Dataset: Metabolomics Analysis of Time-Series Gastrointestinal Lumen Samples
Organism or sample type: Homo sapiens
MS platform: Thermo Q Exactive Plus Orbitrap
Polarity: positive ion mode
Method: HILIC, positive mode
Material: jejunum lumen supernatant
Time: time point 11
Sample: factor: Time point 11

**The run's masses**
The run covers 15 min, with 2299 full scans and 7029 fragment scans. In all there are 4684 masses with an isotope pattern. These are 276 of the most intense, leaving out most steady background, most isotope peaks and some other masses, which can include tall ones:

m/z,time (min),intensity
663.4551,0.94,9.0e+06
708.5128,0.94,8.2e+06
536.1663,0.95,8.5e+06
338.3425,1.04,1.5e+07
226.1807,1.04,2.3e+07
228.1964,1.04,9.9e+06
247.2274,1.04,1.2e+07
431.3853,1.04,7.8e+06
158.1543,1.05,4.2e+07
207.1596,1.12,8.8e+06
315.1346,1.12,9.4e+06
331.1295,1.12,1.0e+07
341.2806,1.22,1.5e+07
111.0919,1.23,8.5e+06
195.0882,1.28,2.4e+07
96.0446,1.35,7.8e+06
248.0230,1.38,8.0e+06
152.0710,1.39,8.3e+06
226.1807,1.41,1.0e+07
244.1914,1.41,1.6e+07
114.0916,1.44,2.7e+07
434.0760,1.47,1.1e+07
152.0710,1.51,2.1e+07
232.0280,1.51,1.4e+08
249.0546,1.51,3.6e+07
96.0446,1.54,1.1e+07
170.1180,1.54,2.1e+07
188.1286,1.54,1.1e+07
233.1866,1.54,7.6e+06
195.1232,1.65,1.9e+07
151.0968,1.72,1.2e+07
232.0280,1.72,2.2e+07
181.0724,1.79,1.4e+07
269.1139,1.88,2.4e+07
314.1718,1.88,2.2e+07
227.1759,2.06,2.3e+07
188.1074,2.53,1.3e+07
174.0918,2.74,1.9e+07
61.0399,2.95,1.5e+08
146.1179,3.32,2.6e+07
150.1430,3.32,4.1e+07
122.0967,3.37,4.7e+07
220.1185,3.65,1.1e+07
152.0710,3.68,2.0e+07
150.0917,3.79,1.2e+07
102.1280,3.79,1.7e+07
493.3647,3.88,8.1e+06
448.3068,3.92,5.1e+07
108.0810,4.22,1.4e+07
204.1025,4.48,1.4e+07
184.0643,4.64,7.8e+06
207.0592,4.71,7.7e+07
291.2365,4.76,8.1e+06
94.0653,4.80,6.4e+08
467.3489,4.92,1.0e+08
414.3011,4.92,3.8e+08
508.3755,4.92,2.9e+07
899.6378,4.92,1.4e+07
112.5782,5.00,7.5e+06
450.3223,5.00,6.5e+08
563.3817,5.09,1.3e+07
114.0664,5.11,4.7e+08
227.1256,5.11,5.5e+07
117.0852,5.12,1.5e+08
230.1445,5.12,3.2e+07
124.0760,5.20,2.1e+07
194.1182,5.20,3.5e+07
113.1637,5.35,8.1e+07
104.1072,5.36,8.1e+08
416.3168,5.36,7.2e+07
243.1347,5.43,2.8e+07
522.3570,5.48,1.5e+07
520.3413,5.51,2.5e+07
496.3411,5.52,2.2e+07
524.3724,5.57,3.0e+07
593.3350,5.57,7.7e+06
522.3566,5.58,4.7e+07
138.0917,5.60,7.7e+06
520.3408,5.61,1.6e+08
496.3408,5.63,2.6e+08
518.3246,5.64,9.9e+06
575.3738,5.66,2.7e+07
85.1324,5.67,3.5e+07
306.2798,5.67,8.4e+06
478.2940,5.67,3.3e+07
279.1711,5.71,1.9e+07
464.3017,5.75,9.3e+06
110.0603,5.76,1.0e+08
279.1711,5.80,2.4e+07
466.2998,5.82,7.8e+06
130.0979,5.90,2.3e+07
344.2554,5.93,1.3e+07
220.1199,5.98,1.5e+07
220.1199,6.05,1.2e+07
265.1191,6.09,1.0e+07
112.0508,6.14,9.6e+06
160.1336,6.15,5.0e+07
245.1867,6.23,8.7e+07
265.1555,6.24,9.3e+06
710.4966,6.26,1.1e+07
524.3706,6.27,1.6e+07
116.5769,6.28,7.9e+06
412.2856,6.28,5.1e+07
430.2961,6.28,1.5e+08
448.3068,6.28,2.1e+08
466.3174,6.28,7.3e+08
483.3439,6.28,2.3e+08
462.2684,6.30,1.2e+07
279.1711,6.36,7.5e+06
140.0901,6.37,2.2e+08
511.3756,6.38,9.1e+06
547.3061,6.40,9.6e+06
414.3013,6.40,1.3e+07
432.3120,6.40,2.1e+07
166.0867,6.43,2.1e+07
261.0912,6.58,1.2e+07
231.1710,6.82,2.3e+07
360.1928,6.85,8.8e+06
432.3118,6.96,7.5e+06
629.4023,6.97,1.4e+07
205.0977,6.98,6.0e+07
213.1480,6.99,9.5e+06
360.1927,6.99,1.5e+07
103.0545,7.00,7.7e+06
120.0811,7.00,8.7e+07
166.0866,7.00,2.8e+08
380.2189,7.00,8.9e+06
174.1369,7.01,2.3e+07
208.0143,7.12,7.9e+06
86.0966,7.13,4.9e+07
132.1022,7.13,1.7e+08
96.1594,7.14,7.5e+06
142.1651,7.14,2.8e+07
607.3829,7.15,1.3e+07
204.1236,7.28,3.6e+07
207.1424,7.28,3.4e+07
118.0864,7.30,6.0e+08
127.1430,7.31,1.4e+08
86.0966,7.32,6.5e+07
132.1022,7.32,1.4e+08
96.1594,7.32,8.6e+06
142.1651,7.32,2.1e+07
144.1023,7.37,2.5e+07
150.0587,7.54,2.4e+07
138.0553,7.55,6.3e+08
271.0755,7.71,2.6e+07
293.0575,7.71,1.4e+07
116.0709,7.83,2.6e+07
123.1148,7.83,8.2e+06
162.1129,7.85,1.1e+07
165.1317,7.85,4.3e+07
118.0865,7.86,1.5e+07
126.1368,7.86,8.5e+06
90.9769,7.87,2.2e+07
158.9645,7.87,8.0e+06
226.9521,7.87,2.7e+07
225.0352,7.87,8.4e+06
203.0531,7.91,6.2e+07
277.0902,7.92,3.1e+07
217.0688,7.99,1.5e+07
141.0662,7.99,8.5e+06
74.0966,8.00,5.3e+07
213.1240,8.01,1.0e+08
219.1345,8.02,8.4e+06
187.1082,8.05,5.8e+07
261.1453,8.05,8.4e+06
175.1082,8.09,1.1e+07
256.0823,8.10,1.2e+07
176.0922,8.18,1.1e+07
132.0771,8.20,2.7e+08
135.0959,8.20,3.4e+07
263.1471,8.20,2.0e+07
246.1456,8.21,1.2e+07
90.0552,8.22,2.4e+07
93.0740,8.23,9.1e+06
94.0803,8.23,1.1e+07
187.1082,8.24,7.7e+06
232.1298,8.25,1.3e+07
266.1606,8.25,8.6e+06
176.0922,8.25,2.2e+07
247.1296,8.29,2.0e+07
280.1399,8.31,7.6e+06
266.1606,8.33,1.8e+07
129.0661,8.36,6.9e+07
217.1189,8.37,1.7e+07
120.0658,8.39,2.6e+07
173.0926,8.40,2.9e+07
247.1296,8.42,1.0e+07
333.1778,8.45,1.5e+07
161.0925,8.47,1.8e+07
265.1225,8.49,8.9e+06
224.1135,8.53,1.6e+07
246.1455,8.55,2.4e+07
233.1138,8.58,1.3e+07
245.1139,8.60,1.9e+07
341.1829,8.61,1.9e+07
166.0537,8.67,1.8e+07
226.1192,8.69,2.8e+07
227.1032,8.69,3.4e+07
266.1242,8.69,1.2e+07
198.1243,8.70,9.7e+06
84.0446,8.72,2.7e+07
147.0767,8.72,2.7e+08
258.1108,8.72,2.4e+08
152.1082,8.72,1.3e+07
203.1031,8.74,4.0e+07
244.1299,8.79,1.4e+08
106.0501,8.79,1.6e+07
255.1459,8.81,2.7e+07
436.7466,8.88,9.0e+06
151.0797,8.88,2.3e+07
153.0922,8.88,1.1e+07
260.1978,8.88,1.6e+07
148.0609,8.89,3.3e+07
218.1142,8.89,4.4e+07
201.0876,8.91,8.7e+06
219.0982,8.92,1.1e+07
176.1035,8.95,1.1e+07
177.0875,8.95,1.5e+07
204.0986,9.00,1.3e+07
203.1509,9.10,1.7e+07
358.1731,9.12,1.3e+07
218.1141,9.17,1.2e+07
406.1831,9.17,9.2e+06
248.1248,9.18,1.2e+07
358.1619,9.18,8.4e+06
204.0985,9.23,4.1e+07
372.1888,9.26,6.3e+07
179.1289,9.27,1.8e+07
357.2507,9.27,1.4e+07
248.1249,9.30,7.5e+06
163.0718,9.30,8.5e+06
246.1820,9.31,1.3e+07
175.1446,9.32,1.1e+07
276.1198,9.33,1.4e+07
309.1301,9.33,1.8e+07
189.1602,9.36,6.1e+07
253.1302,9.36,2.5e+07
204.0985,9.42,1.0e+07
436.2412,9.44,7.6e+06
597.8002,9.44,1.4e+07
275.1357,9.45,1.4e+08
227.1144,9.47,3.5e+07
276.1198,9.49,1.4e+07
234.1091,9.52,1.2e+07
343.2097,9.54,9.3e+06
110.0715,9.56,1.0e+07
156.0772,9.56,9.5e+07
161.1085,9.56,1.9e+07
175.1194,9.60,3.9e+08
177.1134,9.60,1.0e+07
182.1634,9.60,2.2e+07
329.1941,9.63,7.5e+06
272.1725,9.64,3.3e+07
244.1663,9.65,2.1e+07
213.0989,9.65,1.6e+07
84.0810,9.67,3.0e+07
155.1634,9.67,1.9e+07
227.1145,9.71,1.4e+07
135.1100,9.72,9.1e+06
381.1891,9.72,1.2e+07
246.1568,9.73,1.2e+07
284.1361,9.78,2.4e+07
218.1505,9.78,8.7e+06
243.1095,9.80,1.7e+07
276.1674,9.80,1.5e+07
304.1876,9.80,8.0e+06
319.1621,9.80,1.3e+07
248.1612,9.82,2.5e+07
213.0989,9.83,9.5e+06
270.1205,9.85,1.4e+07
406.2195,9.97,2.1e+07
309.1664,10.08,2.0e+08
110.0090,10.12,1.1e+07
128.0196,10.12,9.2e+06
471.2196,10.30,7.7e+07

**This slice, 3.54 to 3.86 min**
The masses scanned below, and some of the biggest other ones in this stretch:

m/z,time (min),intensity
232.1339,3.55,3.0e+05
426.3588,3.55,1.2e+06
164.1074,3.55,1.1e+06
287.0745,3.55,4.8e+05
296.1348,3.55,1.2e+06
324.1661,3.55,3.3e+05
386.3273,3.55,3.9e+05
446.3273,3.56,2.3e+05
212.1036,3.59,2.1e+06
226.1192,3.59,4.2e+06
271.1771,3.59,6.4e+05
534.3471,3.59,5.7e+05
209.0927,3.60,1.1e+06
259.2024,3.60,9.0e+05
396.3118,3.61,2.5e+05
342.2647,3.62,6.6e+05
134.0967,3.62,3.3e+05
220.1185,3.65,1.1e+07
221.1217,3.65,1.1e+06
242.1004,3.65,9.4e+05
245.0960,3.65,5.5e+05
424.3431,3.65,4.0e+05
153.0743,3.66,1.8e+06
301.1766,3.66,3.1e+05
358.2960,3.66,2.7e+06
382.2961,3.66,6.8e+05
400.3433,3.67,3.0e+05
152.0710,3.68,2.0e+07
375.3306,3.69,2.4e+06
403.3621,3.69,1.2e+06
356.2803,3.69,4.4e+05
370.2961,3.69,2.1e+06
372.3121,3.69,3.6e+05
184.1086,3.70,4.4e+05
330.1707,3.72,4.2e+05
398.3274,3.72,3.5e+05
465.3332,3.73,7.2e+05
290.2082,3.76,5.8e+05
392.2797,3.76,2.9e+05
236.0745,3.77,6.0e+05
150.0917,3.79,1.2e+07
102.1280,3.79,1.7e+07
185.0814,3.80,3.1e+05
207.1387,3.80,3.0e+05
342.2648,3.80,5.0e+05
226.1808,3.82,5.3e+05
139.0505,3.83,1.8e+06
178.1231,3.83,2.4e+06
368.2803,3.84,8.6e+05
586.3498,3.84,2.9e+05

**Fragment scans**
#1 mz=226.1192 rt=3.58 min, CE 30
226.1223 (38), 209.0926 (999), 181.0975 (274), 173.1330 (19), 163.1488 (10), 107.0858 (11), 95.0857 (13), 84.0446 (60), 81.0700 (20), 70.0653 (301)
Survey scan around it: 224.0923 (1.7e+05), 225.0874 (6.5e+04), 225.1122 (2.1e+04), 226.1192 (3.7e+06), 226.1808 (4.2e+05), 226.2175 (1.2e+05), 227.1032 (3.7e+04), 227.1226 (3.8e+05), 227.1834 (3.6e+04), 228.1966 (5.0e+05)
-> Ion formula C10H16N3O3+; adduct and structure open. Estimated probability 1.00.
Assigned peaks:
209.0926 C10H13N2O3+ (NH3 lost)
181.0975 C9H13N2O2+ (CH3NO lost)
84.0446 C4H6NO+ (C6H10N2O2 lost)
70.0653 C4H8N+ (C6H8N2O3 lost)

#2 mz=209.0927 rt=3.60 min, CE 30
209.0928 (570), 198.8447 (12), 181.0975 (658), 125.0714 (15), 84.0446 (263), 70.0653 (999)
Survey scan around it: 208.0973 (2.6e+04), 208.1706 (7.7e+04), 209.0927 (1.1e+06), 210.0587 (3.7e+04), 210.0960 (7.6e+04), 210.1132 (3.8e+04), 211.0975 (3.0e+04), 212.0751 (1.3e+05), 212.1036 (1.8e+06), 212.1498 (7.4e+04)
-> Comes out with scan 1, whose fragments include this mass, so it may be a piece broken off in the ion source. Going by this scan only: Ion formula C10H13N2O3+; adduct and structure open. Estimated probability 1.00. Likely class: Carboxylic acids and derivatives.
Assigned peaks:
209.0928 C10H13N2O3+ (precursor)
181.0975 C9H13N2O2+ (CO lost)
84.0446 C4H6NO+ (C6H7NO2 lost)
70.0653 C4H8N+ (C6H5NO3 lost)

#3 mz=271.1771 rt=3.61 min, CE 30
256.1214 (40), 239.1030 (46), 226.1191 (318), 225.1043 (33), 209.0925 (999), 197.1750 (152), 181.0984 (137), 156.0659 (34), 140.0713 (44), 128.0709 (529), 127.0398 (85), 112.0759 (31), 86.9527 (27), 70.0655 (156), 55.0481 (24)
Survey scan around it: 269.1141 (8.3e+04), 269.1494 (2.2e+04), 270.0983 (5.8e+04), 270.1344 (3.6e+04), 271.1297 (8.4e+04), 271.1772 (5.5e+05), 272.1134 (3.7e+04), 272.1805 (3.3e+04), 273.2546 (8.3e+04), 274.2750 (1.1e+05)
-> Losses from the precursor: C2H7N to 226.1191. Low-mass fragments fit 128.0709 C6H10NO2+, 70.0655 C4H8N+. Formula candidates: C12H23N4O3+ 0.27. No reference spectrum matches.

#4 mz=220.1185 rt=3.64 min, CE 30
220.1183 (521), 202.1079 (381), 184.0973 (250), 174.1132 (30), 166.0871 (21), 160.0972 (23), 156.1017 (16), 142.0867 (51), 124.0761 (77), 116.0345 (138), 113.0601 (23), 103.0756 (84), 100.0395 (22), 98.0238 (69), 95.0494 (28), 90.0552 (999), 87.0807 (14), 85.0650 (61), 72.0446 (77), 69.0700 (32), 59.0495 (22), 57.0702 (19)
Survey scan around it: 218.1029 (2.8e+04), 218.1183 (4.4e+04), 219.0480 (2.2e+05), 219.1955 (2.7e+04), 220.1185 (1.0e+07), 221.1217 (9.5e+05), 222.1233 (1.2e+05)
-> pantothenic acid, C9H17NO5, [M+H]+, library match (level 2). SMILES CC(C)(CO)C(O)C(=O)NCCC(=O)O. Compound class: Organooxygen compounds.
Assigned peaks:
220.1183 C9H18NO5+ (precursor)
202.1079 C9H16NO4+ (H2O lost)
184.0973 C9H14NO3+ (2 H2O lost)
174.1132 C8H16NO3+ (CH2O2 lost)
166.0871 C9H12NO2+ (3 H2O lost)
160.0972 C7H14NO3+ (*CNC(=O)C(O)C(C)(C)CO)
156.1017 C8H14NO2+ (CH2O2 + H2O lost)
142.0867 C7H12NO2+ (C2H6O3 lost)
124.0761 C7H10NO+
116.0345 C4H6NO3+ (*C(=O)NCCC(=O)O)
113.0601 C6H9O2+ (C3H9NO3 lost)
103.0756 C5H11O2+ (*C(O)C(C)(C)CO)
100.0395 C4H6NO2+ (C5H12O3 lost)
98.0238 C4H4NO2+
95.0494 C6H7O+
90.0552 C3H8NO2+ (C6H10O3 lost)
87.0807 C5H11O+ (C4H7NO4 lost)
85.0650 C5H9O+ (C4H9NO4 lost)
72.0446 C3H6NO+ (C6H12O4 lost)
69.0700 C5H9+ (C4H9NO5 lost)
59.0495 C3H7O+ (C6H11NO4 lost)
57.0702 C4H9+ (C5H9NO5 lost)

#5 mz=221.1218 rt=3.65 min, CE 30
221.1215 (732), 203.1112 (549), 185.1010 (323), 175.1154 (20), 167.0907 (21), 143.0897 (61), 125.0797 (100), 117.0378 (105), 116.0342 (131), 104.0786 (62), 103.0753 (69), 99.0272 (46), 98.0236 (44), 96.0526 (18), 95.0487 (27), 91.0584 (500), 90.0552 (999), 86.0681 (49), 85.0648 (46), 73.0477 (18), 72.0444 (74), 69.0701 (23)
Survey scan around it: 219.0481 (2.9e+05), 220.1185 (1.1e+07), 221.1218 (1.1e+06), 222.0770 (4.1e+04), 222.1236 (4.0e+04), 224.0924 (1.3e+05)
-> Ion formula C9H18NO5+; adduct and structure open. The selected precursor is its M+1 isotope peak.

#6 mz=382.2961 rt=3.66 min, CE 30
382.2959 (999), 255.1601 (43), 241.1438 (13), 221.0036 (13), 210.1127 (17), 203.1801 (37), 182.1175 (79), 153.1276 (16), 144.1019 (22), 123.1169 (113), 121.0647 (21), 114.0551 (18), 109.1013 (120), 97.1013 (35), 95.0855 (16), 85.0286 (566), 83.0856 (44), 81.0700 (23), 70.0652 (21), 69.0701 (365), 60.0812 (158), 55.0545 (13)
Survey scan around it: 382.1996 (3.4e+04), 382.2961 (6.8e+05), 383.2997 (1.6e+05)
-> Ion formula C22H40NO4+; adduct and structure open. Estimated probability 1.00.
Assigned peaks:
382.2959 C22H40NO4+ (precursor)
255.1601 C14H23O4+ (C8H17N lost)
203.1801 C15H23+ (C7H17NO4 lost)
182.1175 C10H16NO2+
123.1169 C9H15+
109.1013 C8H13+
97.1013 C7H13+
85.0286 C4H5O2+
83.0856 C6H11+
81.0700 C6H9+
69.0701 C5H9+
60.0812 C3H10N+

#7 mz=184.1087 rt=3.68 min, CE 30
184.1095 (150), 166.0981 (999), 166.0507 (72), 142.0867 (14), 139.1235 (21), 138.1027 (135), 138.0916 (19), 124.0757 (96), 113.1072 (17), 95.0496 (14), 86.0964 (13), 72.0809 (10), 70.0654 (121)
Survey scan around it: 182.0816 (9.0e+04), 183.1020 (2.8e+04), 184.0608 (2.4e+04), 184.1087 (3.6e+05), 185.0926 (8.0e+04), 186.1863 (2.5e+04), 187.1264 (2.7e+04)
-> Ion formula C8H14N3O2+; adduct and structure open. Estimated probability 1.00.
Assigned peaks:
184.1095 C8H14N3O2+ (precursor)
166.0981 C8H12N3O+ (H2O lost)
138.1027 C7H12N3+ (CH2O2 lost)
124.0757 C7H10NO+ (CH4N2O lost)
70.0654 C4H8N+ (C4H6N2O2 lost)

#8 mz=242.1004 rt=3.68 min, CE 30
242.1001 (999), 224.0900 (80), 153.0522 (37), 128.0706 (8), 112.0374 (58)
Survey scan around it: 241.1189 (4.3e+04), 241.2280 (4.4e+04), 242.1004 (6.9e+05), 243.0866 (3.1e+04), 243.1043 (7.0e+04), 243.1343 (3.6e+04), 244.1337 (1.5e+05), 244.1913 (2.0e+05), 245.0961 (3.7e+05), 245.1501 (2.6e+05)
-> Elutes with scan 4, and the two masses fit one molecule, C9H17NO5, as [M+H]+ there and [M+Na]+ here. Likely pantothenic acid, CC(C)(CO)C(O)C(=O)NCCC(=O)O (C9H17NO5, [M+Na]+). Estimated probability 0.85.
Assigned peaks:
242.1001 C9H17NNaO5+ (precursor)
224.0900 C9H15NNaO4+ (H2O lost)
153.0522 C6H10NaO3+ (C3H7NO2 lost)
128.0706 C6H10NO2+ (C3H7NaO3 lost)
112.0374 C3H7NNaO2+ (C6H10O3 lost)
Ranked candidates for C9H17NO5 [M+Na]+:
pantothenic acid, CC(C)(CO)C(O)C(=O)NCCC(=O)O: 0.85
not listed: 0.15

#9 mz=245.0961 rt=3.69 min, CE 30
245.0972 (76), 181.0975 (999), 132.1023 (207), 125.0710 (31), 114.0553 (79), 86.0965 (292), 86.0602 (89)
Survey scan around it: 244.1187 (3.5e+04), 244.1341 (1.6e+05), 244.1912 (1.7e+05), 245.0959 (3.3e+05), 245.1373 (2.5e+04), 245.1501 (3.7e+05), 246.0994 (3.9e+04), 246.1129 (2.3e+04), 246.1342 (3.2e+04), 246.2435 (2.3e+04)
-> C10H17N2O3S+; most likely C10H16N2O3S as [M+H]+. No structure assigned. Estimated probability 0.95.
Assigned peaks:
245.0972 C10H17N2O3S+ (precursor)
181.0975 C9H13N2O2+ (CH4OS lost)
132.1023 C6H14NO2+ (C4H3NOS lost)
114.0553 C5H8NO2+ (C5H9NOS lost)
86.0965 C5H12N+ (C5H5NO3S lost)
86.0602 C4H8NO+ (C6H9NO2S lost)
Ranked candidates for C10H16N2O3S [M+H]+:
Cyclo(L-Pro-OMet), C[S+]([O-])CCC1NC(=O)C2CCCN2C1=O: 0.50
not listed: 0.50

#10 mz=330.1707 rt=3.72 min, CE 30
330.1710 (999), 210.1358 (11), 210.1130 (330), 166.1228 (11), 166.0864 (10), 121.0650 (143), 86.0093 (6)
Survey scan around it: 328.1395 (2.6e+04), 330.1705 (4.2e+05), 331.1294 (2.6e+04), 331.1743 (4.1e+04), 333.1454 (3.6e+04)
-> Ion formula C19H24NO4+; adduct and structure open. Estimated probability 0.99.
Assigned peaks:
330.1710 C19H24NO4+ (precursor)
210.1130 C11H16NO3+ (C8H8O lost)
121.0650 C8H9O+

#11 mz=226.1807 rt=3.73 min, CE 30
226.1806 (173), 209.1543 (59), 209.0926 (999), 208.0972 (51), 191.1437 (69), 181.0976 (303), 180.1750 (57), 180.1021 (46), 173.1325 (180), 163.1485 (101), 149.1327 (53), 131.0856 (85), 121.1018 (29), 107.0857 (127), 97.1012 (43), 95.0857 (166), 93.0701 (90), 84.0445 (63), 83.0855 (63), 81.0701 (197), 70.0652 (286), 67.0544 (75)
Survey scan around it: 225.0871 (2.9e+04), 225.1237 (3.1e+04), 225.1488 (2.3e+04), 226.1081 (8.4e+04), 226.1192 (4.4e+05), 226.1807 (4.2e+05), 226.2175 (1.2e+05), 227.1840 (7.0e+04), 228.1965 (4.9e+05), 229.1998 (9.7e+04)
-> Ion formula C13H24NO2+; adduct and structure open. A better scan would help confirm this. The spectrum may be mixed.

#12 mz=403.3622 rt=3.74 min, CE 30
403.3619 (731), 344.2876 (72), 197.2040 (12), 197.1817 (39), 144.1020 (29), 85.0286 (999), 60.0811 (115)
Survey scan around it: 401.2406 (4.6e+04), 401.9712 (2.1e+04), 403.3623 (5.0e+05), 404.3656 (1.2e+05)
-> Low-mass fragments fit 85.0286 C4H5O2+, 60.0811 C3H10N+. Formula: undetermined. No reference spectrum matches.

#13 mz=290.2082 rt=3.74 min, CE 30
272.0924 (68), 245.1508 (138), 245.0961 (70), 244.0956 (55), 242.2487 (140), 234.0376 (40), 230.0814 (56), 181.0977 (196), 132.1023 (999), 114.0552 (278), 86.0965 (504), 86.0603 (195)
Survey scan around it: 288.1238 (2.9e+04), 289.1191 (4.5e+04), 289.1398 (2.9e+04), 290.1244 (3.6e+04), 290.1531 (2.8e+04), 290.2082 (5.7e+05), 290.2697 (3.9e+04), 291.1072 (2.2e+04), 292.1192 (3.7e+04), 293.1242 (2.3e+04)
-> Best ion formula, uncertain: C13H28N3O4+. Estimated probability 0.73.
Assigned peaks:
245.1508 C11H21N2O4+ (C2H7N lost)
132.1023 C6H14NO2+ (C7H14N2O2 lost)
114.0552 C5H8NO2+ (C8H20N2O2 lost)
86.0965 C5H12N+
86.0603 C4H8NO+

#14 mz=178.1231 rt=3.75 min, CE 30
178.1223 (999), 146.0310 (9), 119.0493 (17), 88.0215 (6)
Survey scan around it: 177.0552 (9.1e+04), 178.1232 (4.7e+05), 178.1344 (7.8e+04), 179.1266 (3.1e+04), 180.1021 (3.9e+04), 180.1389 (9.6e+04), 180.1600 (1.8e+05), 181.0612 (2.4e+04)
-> Best ion formula, uncertain: C11H16NO+. Estimated probability 0.75.
Assigned peaks:
178.1223 C11H16NO+ (precursor)
119.0493 C8H7O+ (C3H9N lost)

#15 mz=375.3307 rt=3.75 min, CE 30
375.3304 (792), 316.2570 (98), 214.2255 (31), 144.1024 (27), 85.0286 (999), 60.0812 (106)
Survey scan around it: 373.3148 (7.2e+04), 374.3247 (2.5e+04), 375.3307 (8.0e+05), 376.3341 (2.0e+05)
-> Low-mass fragments fit 85.0286 C4H5O2+, 60.0812 C3H10N+. Formula: undetermined. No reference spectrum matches.

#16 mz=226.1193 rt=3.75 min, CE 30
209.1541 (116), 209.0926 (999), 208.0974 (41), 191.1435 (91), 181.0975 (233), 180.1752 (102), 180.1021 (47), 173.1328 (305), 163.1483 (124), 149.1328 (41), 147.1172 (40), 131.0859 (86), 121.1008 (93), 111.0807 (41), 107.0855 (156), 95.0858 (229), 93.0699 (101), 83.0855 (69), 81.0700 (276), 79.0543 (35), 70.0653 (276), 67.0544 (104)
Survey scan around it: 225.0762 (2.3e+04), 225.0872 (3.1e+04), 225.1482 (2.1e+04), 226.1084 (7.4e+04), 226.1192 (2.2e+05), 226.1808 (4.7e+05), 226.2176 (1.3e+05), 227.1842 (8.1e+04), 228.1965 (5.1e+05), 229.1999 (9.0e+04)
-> C10H16N3O3+; most likely C10H15N3O3 as [M+H]+. No structure assigned. Estimated probability 0.87. The spectrum may be mixed.
Assigned peaks:
209.0926 C10H13N2O3+ (NH3 lost)
181.0975 C9H13N2O2+ (CH3NO lost)
121.1008 C9H13+ (CH3N3O3 lost)
111.0807 C7H11O+ (C3H5N3O2 lost)
107.0855 C8H11+ (C2H5N3O3 lost)
95.0858 C7H11+ (C3H5N3O3 lost)
93.0699 C7H9+ (C3H7N3O3 lost)
83.0855 C6H11+ (C4H5N3O3 lost)
81.0700 C6H9+ (C4H7N3O3 lost)
70.0653 C4H8N+ (C6H8N2O3 lost)
67.0544 C5H7+ (C5H9N3O3 lost)
Ranked candidates for C10H15N3O3 [M+H]+:
5-oxo-N-(pyrrolidine-2-carbonyl)pyrrolidine-2-carboxamide, O=C1CCC(C(=O)NC(=O)C2CCCN2)N1: 0.09
NC(=O)C1CCCN1C(=O)C1CCC(=O)N1: 0.05
NC(=O)CCC1NC(=O)C2CCCN2C1=O (in silico): 0.04
not listed: 0.82

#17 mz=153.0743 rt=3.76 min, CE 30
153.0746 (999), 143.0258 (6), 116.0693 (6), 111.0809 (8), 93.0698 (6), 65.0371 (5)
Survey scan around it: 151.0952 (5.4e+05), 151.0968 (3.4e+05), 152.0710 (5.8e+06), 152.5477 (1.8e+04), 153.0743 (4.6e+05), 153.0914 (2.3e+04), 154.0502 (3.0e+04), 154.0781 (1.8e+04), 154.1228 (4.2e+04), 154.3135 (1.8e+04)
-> Best ion formula, uncertain: C8H10NO2+. The selected precursor is its M+1 isotope peak.

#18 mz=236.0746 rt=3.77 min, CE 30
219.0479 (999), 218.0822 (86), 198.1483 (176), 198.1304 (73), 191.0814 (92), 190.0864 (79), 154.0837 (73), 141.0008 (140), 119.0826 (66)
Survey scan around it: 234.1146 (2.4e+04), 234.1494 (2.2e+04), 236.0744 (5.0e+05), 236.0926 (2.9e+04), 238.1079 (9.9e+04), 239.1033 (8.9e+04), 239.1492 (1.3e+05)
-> Likely Diphenylsulfone, O=S(=O)(c1ccccc1)c1ccccc1 or a close isomer (C12H10O2S, [M+NH4]+). Estimated probability 0.87.
Assigned peaks:
219.0479 C12H11O2S+ (NH3 lost)
190.0864 C11H12NO2+ (CH2S lost)
141.0008 C6H5O2S+ (C6H9N lost)
Ranked candidates for C12H10O2S [M+NH4]+:
Diphenylsulfone, O=S(=O)(c1ccccc1)c1ccccc1: 0.44
not listed: 0.56

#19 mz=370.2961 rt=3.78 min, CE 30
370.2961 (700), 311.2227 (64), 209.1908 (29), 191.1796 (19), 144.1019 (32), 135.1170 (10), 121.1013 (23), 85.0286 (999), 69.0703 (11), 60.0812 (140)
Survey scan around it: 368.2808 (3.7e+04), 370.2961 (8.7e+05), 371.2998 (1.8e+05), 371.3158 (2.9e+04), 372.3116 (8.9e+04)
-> C21H40NO4+; most likely C21H40NO4 as [M]+. No structure assigned. Estimated probability 0.89. Likely class: Fatty Acyls.
Assigned peaks:
370.2961 C21H40NO4+ (precursor)
311.2227 C18H31O4+ (C3H9N lost)
85.0286 C4H5O2+
60.0812 C3H10N+

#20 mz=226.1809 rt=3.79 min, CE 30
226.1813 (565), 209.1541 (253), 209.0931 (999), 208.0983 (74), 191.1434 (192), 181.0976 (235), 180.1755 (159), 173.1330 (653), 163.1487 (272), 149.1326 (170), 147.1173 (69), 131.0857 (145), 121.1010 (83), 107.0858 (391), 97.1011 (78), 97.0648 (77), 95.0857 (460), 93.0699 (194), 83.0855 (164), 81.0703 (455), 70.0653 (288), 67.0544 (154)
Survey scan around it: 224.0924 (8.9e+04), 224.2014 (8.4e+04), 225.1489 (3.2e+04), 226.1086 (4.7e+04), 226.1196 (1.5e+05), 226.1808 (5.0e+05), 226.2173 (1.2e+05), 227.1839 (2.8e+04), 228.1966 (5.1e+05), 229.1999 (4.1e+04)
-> Ion formula C13H24NO2+; adduct and structure open. Estimated probability 0.99.
Assigned peaks:
226.1813 C13H24NO2+ (precursor)
209.1541 C13H21O2+ (NH3 lost)
191.1434 C13H19O+ (H2O + NH3 lost)
180.1755 C12H22N+ (CH2O2 lost)
173.1330 C13H17+ (2 H2O + NH3 lost)
163.1487 C12H19+ (CH5NO2 lost)
149.1326 C11H17+ (C2H7NO2 lost)
147.1173 C11H15+
131.0857 C10H11+
121.1010 C9H13+ (C4H11NO2 lost)
107.0858 C8H11+ (C5H13NO2 lost)
97.1011 C7H13+ (C6H11NO2 lost)
97.0648 C6H9O+ (C7H15NO lost)
95.0857 C7H11+ (C6H13NO2 lost)
93.0699 C7H9+ (C6H15NO2 lost)
83.0855 C6H11+ (C7H13NO2 lost)
81.0703 C6H9+ (C7H15NO2 lost)
70.0653 C4H8N+ (C9H16O2 lost)
67.0544 C5H7+ (C8H17NO2 lost)

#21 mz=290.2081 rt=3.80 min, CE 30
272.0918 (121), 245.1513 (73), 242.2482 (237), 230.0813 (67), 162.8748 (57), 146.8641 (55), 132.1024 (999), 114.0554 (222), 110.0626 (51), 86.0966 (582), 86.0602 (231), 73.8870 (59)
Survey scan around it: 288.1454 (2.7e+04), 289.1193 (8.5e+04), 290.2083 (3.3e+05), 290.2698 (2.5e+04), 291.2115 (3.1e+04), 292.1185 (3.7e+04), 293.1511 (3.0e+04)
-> Best ion formula, uncertain: C13H28N3O4+. Estimated probability 0.73.
Assigned peaks:
132.1024 C6H14NO2+ (C7H14N2O2 lost)
114.0554 C5H8NO2+ (C8H20N2O2 lost)
86.0966 C5H12N+
86.0602 C4H8NO+

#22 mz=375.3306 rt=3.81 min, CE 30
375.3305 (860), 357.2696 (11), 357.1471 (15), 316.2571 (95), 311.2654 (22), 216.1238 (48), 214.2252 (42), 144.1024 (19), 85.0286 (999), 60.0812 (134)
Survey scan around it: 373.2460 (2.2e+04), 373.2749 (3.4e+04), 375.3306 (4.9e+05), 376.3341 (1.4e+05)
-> Low-mass fragments fit 85.0286 C4H5O2+, 60.0812 C3H10N+. Formula: undetermined. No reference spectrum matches.

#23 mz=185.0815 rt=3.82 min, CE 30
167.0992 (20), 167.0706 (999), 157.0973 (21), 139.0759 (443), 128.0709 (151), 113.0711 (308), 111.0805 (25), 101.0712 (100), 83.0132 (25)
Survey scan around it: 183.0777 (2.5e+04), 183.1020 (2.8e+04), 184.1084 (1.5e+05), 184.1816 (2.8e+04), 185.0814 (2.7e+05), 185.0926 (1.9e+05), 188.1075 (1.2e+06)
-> C9H13O4+; most likely C9H12O4 as [M+H]+. No structure assigned. Estimated probability 0.89.
Assigned peaks:
167.0706 C9H11O3+ (H2O lost)
139.0759 C8H11O2+ (CH2O2 lost)

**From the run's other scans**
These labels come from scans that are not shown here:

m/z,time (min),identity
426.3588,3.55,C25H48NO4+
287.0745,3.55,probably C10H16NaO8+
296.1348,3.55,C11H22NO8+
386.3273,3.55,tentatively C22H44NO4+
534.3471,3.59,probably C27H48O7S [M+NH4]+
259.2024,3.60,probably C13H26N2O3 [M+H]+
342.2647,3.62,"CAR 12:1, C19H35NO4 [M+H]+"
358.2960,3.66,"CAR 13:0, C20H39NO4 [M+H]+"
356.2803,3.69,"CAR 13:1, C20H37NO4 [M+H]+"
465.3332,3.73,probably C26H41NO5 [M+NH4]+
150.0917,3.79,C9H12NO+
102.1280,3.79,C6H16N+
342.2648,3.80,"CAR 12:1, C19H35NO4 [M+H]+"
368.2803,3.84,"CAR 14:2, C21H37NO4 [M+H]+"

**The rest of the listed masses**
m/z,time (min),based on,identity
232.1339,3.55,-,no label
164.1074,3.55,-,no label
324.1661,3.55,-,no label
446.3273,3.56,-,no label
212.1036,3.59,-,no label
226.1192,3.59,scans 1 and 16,probably C10H15N3O3 [M+H]+ (the spectrum may be mixed)
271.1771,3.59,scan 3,no label
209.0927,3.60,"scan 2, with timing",probably [M+H-NH3]+ of the molecule that gives 226.1192 (C10H15N3O3)
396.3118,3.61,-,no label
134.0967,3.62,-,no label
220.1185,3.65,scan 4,"putatively pantothenic acid, C9H17NO5 [M+H]+"
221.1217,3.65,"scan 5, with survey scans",probably an isotope peak of 220.1185
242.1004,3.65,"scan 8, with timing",probably [M+Na]+ of the molecule that gives 220.1185 (putatively pantothenic acid)
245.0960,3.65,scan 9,probably C10H16N2O3S [M+H]+
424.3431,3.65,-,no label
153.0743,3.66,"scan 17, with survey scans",probably an isotope peak of 152.0710
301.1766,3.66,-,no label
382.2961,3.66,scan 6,C22H40NO4+
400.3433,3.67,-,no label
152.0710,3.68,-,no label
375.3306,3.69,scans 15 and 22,no label
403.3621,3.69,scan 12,no label
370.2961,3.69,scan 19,probably C21H40NO4 [M]+
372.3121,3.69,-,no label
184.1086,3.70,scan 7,C8H14N3O2+
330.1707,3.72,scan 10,C19H24NO4+
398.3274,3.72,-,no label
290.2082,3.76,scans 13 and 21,tentatively C13H28N3O4+
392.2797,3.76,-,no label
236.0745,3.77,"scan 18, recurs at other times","likely Diphenylsulfone or an isomer, C12H10O2S [M+NH4]+, usually a lab contaminant (perhaps background, or a peak's tail)"
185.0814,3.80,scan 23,probably C9H12O4 [M+H]+
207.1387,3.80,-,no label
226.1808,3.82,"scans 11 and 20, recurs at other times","probably C13H24NO2+ (the spectrum may be mixed) (perhaps background, or a peak's tail)"
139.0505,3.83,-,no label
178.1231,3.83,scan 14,tentatively C11H16NO+
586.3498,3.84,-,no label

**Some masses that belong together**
- At 3.59 min, 2 masses probably come from one molecule, C10H15N3O3: 226.1192 [M+H]+ and 209.0927 [M+H-NH3]+.
- At 3.65 min, 2 masses probably come from one molecule, putatively pantothenic acid (C9H17NO5): 220.1185 [M+H]+ and 242.1004 [M+Na]+.